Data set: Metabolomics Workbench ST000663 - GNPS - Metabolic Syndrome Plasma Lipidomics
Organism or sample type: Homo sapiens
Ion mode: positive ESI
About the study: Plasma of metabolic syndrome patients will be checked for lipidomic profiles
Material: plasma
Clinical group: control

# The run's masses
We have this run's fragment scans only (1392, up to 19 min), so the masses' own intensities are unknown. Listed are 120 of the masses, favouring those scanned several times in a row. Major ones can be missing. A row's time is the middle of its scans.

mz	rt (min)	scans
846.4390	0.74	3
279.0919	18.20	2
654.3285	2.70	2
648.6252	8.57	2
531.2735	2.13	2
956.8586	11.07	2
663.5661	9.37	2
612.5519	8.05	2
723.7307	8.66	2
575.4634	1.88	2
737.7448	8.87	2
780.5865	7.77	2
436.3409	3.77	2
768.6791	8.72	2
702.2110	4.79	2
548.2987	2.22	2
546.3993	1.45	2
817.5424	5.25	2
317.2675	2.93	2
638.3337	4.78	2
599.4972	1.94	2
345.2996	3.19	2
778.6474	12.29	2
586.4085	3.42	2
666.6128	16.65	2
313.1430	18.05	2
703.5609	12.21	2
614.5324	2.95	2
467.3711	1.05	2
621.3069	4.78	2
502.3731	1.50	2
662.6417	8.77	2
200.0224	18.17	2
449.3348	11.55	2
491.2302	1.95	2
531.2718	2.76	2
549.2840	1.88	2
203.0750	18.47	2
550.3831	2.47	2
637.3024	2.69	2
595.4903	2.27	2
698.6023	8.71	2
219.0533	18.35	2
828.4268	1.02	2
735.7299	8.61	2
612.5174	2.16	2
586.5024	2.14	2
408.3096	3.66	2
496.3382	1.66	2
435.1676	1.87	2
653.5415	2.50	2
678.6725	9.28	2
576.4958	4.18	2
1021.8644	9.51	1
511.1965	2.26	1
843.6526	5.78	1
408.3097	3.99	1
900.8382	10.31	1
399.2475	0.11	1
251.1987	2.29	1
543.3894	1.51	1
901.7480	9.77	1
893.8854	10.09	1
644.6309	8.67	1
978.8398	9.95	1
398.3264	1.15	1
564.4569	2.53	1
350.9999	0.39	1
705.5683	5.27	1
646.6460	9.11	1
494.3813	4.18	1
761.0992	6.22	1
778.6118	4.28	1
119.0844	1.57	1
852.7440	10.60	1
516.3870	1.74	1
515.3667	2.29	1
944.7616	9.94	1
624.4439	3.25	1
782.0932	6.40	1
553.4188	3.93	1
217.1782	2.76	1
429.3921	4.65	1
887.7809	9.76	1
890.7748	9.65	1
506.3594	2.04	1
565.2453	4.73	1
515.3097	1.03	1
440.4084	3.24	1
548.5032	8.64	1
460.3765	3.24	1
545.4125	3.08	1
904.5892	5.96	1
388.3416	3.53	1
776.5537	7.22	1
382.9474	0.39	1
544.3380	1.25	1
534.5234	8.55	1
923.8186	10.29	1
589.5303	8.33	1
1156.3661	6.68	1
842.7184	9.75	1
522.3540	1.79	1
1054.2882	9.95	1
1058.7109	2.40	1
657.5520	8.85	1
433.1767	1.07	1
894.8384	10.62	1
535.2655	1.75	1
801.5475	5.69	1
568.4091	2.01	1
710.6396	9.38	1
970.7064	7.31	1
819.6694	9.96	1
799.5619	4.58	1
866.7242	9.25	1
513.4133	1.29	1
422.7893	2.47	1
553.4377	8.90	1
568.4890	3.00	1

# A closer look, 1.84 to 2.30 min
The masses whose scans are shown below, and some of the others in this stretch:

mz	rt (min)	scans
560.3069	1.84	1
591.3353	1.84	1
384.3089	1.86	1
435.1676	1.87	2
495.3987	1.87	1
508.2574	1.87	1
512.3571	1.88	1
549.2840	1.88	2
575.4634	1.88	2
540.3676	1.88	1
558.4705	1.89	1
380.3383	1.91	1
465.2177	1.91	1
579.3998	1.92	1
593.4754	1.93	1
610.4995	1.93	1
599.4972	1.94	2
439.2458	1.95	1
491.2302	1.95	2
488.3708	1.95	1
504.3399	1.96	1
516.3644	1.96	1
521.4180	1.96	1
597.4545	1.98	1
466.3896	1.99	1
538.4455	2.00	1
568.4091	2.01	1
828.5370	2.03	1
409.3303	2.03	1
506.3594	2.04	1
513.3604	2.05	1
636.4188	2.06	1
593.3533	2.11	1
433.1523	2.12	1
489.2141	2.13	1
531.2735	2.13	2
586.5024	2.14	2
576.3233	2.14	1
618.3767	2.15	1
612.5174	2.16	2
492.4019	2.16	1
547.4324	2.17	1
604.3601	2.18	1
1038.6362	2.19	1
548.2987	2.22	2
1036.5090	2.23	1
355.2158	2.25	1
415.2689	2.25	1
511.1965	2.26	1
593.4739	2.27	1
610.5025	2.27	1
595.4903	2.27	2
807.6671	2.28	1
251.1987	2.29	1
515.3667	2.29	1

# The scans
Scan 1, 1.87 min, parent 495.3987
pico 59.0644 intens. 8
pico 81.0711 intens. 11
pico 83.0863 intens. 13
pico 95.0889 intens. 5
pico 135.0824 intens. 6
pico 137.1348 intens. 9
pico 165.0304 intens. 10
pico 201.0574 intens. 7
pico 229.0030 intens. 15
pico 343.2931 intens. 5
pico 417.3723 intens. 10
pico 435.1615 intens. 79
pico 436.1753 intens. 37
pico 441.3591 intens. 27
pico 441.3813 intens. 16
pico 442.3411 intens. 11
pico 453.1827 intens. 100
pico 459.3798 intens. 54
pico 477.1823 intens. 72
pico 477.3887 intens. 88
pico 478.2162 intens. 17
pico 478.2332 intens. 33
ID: Best ion formula, uncertain: C30H55O5+. This scan alone may not settle the call.

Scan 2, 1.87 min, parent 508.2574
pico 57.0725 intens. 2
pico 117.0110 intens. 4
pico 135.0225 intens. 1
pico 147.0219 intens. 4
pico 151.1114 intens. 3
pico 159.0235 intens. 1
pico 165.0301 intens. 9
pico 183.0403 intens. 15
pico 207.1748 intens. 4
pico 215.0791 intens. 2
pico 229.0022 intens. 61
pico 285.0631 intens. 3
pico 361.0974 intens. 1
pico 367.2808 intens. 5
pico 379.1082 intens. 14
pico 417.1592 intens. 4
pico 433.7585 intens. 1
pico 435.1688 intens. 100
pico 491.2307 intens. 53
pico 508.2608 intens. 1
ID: Best ion formula, uncertain: C23H44NO7P2+. Estimated probability 0.57.
Annotated peaks: m/z 165.0301 C5H10O4P+; m/z 207.1748 C14H23O+; m/z 229.0022 C5H11O6P2+; m/z 379.1082 C15H25O7P2+; m/z 435.1688 C19H33O7P2+ loss of C4H11N; m/z 491.2307 C23H41O7P2+ loss of NH3; m/z 508.2608 C23H44NO7P2+ (precursor)

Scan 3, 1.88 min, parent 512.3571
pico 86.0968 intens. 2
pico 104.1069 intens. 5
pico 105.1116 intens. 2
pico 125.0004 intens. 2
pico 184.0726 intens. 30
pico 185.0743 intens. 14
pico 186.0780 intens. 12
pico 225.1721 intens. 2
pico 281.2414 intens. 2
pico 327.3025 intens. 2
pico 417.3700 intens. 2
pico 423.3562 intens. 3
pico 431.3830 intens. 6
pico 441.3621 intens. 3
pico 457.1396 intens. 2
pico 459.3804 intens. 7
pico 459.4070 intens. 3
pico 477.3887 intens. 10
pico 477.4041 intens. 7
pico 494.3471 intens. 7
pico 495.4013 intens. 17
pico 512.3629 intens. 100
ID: Mass differences fit H2O to 494.3471. By mass alone: 104.1069 C5H14NO+, 86.0968 C5H12N+. No formula scored well. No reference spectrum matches.

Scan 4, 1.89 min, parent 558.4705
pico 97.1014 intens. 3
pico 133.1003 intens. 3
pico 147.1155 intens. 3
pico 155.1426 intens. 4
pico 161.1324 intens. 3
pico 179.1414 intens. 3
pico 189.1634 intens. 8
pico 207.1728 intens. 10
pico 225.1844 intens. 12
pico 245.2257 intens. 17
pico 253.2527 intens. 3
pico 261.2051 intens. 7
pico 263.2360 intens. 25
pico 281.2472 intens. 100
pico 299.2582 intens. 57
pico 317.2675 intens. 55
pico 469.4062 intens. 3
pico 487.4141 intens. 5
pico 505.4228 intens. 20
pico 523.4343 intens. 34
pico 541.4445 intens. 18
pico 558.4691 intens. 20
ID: Best ion formula, uncertain: C32H64NO6+. Estimated probability 0.89.
Annotated peaks: m/z 189.1634 C14H21+; m/z 225.1844 C14H25O2+; m/z 245.2257 C18H29+; m/z 261.2051 C14H29O4+; m/z 263.2360 C18H31O+; m/z 281.2472 C18H33O2+; m/z 299.2582 C18H35O3+; m/z 317.2675 C18H37O4+; m/z 487.4141 C32H55O3+; m/z 505.4228 C32H57O4+ loss of 2 H2O + NH3; m/z 523.4343 C32H59O5+ loss of H2O + NH3; m/z 541.4445 C32H61O6+ loss of NH3; m/z 558.4691 C32H64NO6+ (precursor)

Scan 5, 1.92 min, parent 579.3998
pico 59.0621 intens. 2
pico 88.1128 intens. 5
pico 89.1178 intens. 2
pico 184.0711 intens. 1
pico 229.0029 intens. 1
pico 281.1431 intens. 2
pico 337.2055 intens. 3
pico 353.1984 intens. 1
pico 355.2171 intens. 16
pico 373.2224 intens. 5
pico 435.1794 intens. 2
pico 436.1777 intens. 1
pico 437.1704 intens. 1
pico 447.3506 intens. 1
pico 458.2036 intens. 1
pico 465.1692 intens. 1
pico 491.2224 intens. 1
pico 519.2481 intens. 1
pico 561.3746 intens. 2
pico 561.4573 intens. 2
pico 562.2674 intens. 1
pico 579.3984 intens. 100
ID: Best ion formula, uncertain: C32H60KO6+. Another ion of the same compound would help confirm this.

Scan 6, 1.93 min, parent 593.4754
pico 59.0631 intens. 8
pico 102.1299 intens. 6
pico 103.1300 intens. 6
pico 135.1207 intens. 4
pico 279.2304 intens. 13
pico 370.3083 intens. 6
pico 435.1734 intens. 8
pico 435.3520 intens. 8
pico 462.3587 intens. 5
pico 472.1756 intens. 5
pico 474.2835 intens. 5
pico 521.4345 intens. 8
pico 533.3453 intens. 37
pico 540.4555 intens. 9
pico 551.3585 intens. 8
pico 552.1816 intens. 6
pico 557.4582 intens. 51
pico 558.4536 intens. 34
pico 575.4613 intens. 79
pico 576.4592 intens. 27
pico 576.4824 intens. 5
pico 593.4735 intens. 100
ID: Ion formula C36H65O6+; adduct and structure open. This scan alone may not settle the call.

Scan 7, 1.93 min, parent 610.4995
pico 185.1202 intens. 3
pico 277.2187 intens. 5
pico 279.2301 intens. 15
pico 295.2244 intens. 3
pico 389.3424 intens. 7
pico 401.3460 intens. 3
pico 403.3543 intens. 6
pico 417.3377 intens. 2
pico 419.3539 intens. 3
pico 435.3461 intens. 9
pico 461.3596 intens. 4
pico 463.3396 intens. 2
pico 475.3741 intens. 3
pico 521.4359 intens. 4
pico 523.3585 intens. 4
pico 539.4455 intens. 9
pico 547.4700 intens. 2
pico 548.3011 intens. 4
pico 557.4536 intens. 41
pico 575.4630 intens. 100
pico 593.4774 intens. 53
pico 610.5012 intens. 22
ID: Likely formula C36H64O6 ([M+NH4]+, ion C36H68NO6+). Estimated probability 0.98.
Annotated peaks: m/z 279.2301 C18H31O2+; m/z 389.3424 C26H45O2+; m/z 435.3461 C27H47O4+; m/z 521.4359 C36H57O2+; m/z 539.4455 C36H59O3+; m/z 557.4536 C36H61O4+ loss of 2 H2O + NH3; m/z 593.4774 C36H65O6+ loss of NH3; m/z 610.5012 C36H68NO6+ (precursor)

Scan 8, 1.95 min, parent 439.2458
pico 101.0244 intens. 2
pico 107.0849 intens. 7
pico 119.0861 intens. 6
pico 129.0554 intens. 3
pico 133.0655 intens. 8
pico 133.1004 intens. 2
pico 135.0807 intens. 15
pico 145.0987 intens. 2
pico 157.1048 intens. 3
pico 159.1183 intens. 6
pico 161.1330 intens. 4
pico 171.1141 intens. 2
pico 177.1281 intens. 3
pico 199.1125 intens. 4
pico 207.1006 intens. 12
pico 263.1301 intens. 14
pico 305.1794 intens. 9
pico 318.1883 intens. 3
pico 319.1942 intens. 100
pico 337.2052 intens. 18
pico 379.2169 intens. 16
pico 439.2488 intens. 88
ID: By mass alone: 119.0861 C9H11+, 107.0849 C8H11+. No formula scored well. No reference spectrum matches.

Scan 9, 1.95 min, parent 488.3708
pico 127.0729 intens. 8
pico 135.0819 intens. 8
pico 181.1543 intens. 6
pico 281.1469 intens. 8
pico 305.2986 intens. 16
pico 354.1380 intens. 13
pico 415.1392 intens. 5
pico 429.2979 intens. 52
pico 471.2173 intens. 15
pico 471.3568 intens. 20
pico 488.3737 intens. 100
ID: Ion formula C30H50NO4+; adduct and structure open.

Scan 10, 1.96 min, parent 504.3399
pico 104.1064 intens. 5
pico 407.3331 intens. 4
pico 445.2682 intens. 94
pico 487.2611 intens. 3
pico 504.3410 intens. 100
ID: Probably LPC O-16:0, C24H52NO6P, as [M+Na]+. Estimated probability 0.74.
Annotated peaks: m/z 104.1064 C5H14NO+; m/z 445.2682 C21H43NaO6P+ loss of C3H9N; m/z 504.3410 C24H52NNaO6P+ (precursor)

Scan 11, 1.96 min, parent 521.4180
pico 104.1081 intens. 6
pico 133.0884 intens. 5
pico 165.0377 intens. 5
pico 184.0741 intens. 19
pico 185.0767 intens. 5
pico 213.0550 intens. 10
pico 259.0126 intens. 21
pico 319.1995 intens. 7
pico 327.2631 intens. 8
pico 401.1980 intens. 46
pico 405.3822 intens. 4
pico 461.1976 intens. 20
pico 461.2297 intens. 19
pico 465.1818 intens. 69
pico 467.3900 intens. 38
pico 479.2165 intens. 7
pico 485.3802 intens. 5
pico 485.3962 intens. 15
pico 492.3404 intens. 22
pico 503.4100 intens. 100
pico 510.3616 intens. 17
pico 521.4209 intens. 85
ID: Best ion formula, uncertain: C32H57O5+. This scan alone may not settle the call.

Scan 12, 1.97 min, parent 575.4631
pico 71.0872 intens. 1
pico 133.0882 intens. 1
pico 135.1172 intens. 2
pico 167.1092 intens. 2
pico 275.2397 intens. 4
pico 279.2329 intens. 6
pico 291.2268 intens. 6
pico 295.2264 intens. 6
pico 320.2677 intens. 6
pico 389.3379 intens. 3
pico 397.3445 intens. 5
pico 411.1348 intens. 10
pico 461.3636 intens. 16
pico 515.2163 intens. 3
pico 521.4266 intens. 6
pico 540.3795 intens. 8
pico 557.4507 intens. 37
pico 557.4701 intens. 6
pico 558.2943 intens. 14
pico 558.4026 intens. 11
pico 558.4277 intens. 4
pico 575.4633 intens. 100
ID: Comes out with scan 7, and together they fit one molecule, C36H64O6, as [M+NH4]+ there and [M+H-H2O]+ here. The ion is then C36H63O5+.

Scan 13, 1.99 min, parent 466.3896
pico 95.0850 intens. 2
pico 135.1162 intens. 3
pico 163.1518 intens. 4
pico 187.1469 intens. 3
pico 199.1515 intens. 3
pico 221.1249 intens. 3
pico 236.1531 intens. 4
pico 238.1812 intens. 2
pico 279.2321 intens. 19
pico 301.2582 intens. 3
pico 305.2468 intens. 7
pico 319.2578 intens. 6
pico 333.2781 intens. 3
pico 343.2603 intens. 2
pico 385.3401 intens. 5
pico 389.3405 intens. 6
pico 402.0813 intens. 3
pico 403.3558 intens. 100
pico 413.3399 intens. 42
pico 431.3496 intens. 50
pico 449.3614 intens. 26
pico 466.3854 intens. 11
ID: Tentatively the lipid FA 28:4;O2 (C28H48O4, [M+NH4]+). Estimated probability 0.58.
Annotated peaks: m/z 279.2321 C18H31O2+; m/z 305.2468 C20H33O2+; m/z 389.3405 C26H45O2+ loss of C2H7NO2; m/z 403.3558 C27H47O2+ loss of CH5NO2; m/z 413.3399 C28H45O2+ loss of 2 H2O + NH3; m/z 431.3496 C28H47O3+ loss of H2O + NH3; m/z 449.3614 C28H49O4+ loss of NH3; m/z 466.3854 C28H52NO4+ (precursor)

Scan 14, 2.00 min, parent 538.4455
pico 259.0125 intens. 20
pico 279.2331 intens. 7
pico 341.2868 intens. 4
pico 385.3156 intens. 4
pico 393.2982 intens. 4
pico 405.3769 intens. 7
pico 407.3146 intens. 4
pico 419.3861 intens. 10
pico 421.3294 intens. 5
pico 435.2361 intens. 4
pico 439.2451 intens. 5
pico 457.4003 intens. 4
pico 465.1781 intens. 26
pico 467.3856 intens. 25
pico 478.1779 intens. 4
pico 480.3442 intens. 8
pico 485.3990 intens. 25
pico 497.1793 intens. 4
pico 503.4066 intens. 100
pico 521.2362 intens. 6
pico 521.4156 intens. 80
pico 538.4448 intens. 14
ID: Likely formula C32H56O5 ([M+NH4]+, ion C32H60NO5+). Estimated probability 0.76.
Annotated peaks: m/z 279.2331 C18H31O2+; m/z 407.3146 C25H43O4+; m/z 419.3861 C28H51O2+; m/z 421.3294 C26H45O4+; m/z 467.3856 C32H51O2+; m/z 485.3990 C32H53O3+ loss of 2 H2O + NH3; m/z 503.4066 C32H55O4+ loss of H2O + NH3; m/z 538.4448 C32H60NO5+ (precursor)

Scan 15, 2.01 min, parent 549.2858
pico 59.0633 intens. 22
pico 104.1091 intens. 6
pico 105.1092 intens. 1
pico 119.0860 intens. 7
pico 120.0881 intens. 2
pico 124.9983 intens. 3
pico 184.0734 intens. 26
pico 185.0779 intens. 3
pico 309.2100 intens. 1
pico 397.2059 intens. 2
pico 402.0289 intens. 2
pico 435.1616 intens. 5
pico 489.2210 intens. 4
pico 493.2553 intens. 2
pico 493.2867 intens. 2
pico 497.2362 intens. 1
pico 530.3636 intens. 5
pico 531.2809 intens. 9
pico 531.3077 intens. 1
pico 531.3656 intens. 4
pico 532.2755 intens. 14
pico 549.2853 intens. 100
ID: Mass differences fit H2O to 531.2809. By mass alone: 119.0860 C9H11+. No formula scored well. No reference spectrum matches.

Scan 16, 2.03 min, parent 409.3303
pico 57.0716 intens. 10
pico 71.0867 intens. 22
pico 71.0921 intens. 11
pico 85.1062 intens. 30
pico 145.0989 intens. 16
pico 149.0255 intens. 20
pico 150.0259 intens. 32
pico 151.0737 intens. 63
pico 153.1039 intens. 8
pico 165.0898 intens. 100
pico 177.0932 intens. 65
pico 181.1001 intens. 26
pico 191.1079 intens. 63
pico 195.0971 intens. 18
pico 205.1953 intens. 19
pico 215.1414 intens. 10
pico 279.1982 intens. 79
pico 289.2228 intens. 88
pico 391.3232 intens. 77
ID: Best ion formula, uncertain: C25H45O4+. This scan alone may not settle the call.

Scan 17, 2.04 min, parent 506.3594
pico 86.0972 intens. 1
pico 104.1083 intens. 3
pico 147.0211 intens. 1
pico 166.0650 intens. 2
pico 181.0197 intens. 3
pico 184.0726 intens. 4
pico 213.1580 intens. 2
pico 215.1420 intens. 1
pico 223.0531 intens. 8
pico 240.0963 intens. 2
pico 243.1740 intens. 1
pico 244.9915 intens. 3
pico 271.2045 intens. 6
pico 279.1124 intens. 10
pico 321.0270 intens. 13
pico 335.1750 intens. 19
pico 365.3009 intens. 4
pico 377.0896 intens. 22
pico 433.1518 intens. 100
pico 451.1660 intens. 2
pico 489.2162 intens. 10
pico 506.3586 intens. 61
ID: Best ion formula, uncertain: C26H53NO6P+. Some main peaks are unassigned, so the spectrum may be mixed.

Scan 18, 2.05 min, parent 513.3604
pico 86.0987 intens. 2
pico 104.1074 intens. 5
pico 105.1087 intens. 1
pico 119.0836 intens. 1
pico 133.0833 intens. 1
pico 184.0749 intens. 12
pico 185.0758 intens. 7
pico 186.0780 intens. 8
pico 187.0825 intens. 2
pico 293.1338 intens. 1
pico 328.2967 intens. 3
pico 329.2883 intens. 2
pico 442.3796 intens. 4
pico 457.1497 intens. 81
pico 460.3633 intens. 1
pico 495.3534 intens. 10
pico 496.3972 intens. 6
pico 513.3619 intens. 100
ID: Mass differences fit H2O to 495.3534. By mass alone: 104.1074 C5H14NO+. No formula scored well. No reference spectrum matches.

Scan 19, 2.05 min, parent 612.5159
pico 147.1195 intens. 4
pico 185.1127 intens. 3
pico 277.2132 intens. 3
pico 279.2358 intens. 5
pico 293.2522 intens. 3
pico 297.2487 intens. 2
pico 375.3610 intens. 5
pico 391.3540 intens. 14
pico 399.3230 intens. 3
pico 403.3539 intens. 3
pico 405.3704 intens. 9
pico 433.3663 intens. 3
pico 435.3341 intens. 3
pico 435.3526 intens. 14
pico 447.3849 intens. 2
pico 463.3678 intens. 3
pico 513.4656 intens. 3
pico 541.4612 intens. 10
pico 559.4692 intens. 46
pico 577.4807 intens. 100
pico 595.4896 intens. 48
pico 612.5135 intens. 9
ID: Likely formula C36H66O6 ([M+NH4]+, ion C36H70NO6+). Estimated probability 0.85.
Annotated peaks: m/z 375.3610 C26H47O+; m/z 405.3704 C27H49O2+; m/z 541.4612 C36H61O3+; m/z 559.4692 C36H63O4+ loss of 2 H2O + NH3; m/z 577.4807 C36H65O5+ loss of H2O + NH3; m/z 595.4896 C36H67O6+ loss of NH3; m/z 612.5135 C36H70NO6+ (precursor)

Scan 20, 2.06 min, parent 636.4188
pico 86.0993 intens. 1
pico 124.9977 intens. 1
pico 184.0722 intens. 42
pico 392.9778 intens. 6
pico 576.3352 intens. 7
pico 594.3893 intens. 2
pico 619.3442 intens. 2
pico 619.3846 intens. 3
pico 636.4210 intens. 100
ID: Best ion formula, uncertain: C32H63NO9P+. Estimated probability 0.81. Class: Glycerophospholipids.
Structure candidates for C32H63NO9P [M]+, most likely first: CCCCCCCCCCCCCCCC(=O)OCCC(COP(=O)(O)OCC[N+](C)(C)C)OC(=O)CCCCCC=O (0.25); CCCCCC=CCC=CCCCCCCCCCC(=O)OCC(COP(=O)(O)OCC[N+](C)(C)C)OCOCCOC (0.15); something else (0.60)
Annotated peaks: m/z 184.0722 C5H15NO4P+; m/z 636.4210 C32H63NO9P+ (precursor)

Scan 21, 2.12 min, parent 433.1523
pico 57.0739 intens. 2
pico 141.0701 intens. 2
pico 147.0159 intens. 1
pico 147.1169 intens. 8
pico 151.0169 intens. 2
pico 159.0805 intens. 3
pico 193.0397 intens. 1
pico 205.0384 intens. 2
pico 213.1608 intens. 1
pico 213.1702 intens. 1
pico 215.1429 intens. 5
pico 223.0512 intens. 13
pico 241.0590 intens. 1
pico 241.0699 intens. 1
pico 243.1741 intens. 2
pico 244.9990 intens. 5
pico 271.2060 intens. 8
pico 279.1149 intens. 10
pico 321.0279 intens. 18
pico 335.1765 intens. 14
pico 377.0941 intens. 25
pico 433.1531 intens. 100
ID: Mass differences fit C4H8 to 377.0941, H3PO4 to 335.1765. By mass alone: 147.1169 C11H15+, 141.0701 C11H9+. No formula scored well. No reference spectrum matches.

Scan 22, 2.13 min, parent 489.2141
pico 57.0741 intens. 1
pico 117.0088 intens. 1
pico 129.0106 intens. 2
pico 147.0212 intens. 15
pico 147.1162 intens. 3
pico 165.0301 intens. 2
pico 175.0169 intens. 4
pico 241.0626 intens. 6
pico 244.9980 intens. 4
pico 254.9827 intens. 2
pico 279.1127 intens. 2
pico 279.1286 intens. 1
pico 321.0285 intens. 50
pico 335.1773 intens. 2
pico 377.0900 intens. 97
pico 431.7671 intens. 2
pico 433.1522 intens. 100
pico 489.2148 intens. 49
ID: Best ion formula, uncertain: C23H39O7P2+. Another ion of the same compound would help confirm this. Estimated probability 0.64.
Annotated peaks: m/z 147.0212 C5H8O3P+; m/z 241.0626 C11H14O4P+; m/z 244.9980 C5H11O7P2+; m/z 321.0285 C11H15O7P2+; m/z 377.0900 C15H23O7P2+; m/z 433.1522 C19H31O7P2+ loss of C4H8; m/z 489.2148 C23H39O7P2+ (precursor)

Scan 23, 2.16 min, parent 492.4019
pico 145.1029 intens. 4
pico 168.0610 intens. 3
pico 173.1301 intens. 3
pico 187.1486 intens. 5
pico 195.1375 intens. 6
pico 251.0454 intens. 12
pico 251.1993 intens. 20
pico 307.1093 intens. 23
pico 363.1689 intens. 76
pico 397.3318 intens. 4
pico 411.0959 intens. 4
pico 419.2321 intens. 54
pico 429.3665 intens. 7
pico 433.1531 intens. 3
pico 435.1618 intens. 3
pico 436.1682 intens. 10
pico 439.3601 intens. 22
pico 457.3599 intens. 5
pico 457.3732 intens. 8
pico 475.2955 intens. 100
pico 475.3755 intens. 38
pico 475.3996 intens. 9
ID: Best ion formula, uncertain: C30H54NO4+. The call may need more than this one scan. Some main peaks are unassigned, so the spectrum may be mixed.

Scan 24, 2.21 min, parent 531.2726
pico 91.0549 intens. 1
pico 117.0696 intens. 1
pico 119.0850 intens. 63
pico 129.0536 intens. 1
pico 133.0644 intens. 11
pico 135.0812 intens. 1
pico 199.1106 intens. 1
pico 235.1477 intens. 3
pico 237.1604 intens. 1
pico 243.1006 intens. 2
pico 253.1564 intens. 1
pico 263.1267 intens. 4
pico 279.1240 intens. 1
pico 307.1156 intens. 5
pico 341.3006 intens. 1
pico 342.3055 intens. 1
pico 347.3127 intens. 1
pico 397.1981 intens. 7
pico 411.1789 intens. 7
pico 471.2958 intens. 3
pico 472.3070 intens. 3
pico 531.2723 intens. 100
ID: Best ion formula, uncertain: C33H39O6+. Another ion of the same compound would help confirm this. Estimated probability 0.62.
Annotated peaks: m/z 119.0850 C9H11+; m/z 133.0644 C9H9O+; m/z 235.1477 C18H19+; m/z 263.1267 C15H19O4+; m/z 307.1156 C16H19O6+; m/z 411.1789 C24H27O6+; m/z 531.2723 C33H39O6+ (precursor)

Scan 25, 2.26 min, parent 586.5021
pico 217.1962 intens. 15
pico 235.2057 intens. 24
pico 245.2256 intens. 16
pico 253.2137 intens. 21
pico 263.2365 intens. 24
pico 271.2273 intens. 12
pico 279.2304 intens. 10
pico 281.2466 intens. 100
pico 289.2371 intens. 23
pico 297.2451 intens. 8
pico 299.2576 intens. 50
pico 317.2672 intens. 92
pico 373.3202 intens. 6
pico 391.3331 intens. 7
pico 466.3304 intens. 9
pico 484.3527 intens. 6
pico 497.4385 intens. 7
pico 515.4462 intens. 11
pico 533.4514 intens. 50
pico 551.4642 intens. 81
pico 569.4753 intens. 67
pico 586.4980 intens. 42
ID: Likely formula C34H64O6 ([M+NH4]+, ion C34H68NO6+). Estimated probability 0.95.
Annotated peaks: m/z 217.1962 C16H25+; m/z 235.2057 C16H27O+; m/z 245.2256 C18H29+; m/z 263.2365 C18H31O+; m/z 271.2273 C16H31O3+; m/z 279.2304 C18H31O2+; m/z 281.2466 C18H33O2+; m/z 289.2371 C16H33O4+; m/z 299.2576 C18H35O3+; m/z 317.2672 C18H37O4+; m/z 497.4385 C34H57O2+; m/z 515.4462 C34H59O3+; m/z 551.4642 C34H63O5+ loss of H2O + NH3; m/z 569.4753 C34H65O6+ loss of NH3; m/z 586.4980 C34H68NO6+ (precursor)

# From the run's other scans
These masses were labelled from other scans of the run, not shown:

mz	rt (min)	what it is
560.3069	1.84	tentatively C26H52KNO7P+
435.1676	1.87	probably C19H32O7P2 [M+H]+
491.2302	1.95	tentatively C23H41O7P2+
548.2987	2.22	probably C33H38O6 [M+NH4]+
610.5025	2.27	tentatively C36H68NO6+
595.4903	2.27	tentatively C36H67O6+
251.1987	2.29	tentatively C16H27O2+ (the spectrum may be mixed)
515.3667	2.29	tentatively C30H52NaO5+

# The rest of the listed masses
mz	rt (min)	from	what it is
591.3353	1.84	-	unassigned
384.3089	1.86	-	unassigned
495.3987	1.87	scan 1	tentatively C30H55O5+
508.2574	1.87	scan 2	tentatively C23H44NO7P2+
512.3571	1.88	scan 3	unassigned
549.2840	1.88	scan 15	unassigned
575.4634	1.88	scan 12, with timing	probably [M+H-H2O]+ of the molecule that gives 610.4995 (C36H64O6)
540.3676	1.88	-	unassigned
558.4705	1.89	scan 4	tentatively C32H64NO6+
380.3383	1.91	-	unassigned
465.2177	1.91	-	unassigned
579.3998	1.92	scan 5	tentatively C32H60KO6+
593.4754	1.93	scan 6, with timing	probably [M+H]+ of the molecule that gives 610.4995 (C36H64O6)
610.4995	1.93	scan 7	probably C36H64O6 [M+NH4]+
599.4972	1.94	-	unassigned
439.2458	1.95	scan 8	unassigned
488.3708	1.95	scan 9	probably C30H50NO4+
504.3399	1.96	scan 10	likely LPC O-16:0, C24H52NO6P [M+Na]+
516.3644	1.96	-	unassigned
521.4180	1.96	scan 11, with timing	probably [M+H]+ of the molecule that gives 538.4455 (C32H56O5)
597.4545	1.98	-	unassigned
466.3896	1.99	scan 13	tentatively FA 28:4;O2, C28H48O4 [M+NH4]+
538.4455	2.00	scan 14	probably C32H56O5 [M+NH4]+
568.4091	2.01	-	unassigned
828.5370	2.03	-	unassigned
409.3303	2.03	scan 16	tentatively C25H45O4+
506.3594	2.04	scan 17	tentatively C26H53NO6P+ (the spectrum may be mixed)
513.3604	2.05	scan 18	unassigned
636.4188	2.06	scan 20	tentatively C32H63NO9P+
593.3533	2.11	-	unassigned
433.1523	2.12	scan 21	unassigned
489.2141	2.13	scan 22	tentatively C23H39O7P2+
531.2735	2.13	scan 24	tentatively C33H39O6+
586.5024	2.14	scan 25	probably C34H64O6 [M+NH4]+
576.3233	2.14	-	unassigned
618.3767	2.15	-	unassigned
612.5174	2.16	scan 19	probably C36H66O6 [M+NH4]+
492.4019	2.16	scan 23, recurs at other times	tentatively C30H54NO4+ (the spectrum may be mixed) (perhaps background, or a peak's tail)
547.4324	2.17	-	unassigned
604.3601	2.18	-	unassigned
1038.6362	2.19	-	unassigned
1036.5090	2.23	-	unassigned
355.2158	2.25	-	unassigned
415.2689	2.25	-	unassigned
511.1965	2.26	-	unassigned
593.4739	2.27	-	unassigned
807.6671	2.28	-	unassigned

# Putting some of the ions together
- At 1.93 min, 3 masses probably come from one molecule, C36H64O6: 610.4995 [M+NH4]+, 593.4754 [M+H]+ and 575.4634 [M+H-H2O]+.
- At 2.00 min, 2 masses probably come from one molecule, C32H56O5: 538.4455 [M+NH4]+ and 521.4180 [M+H]+.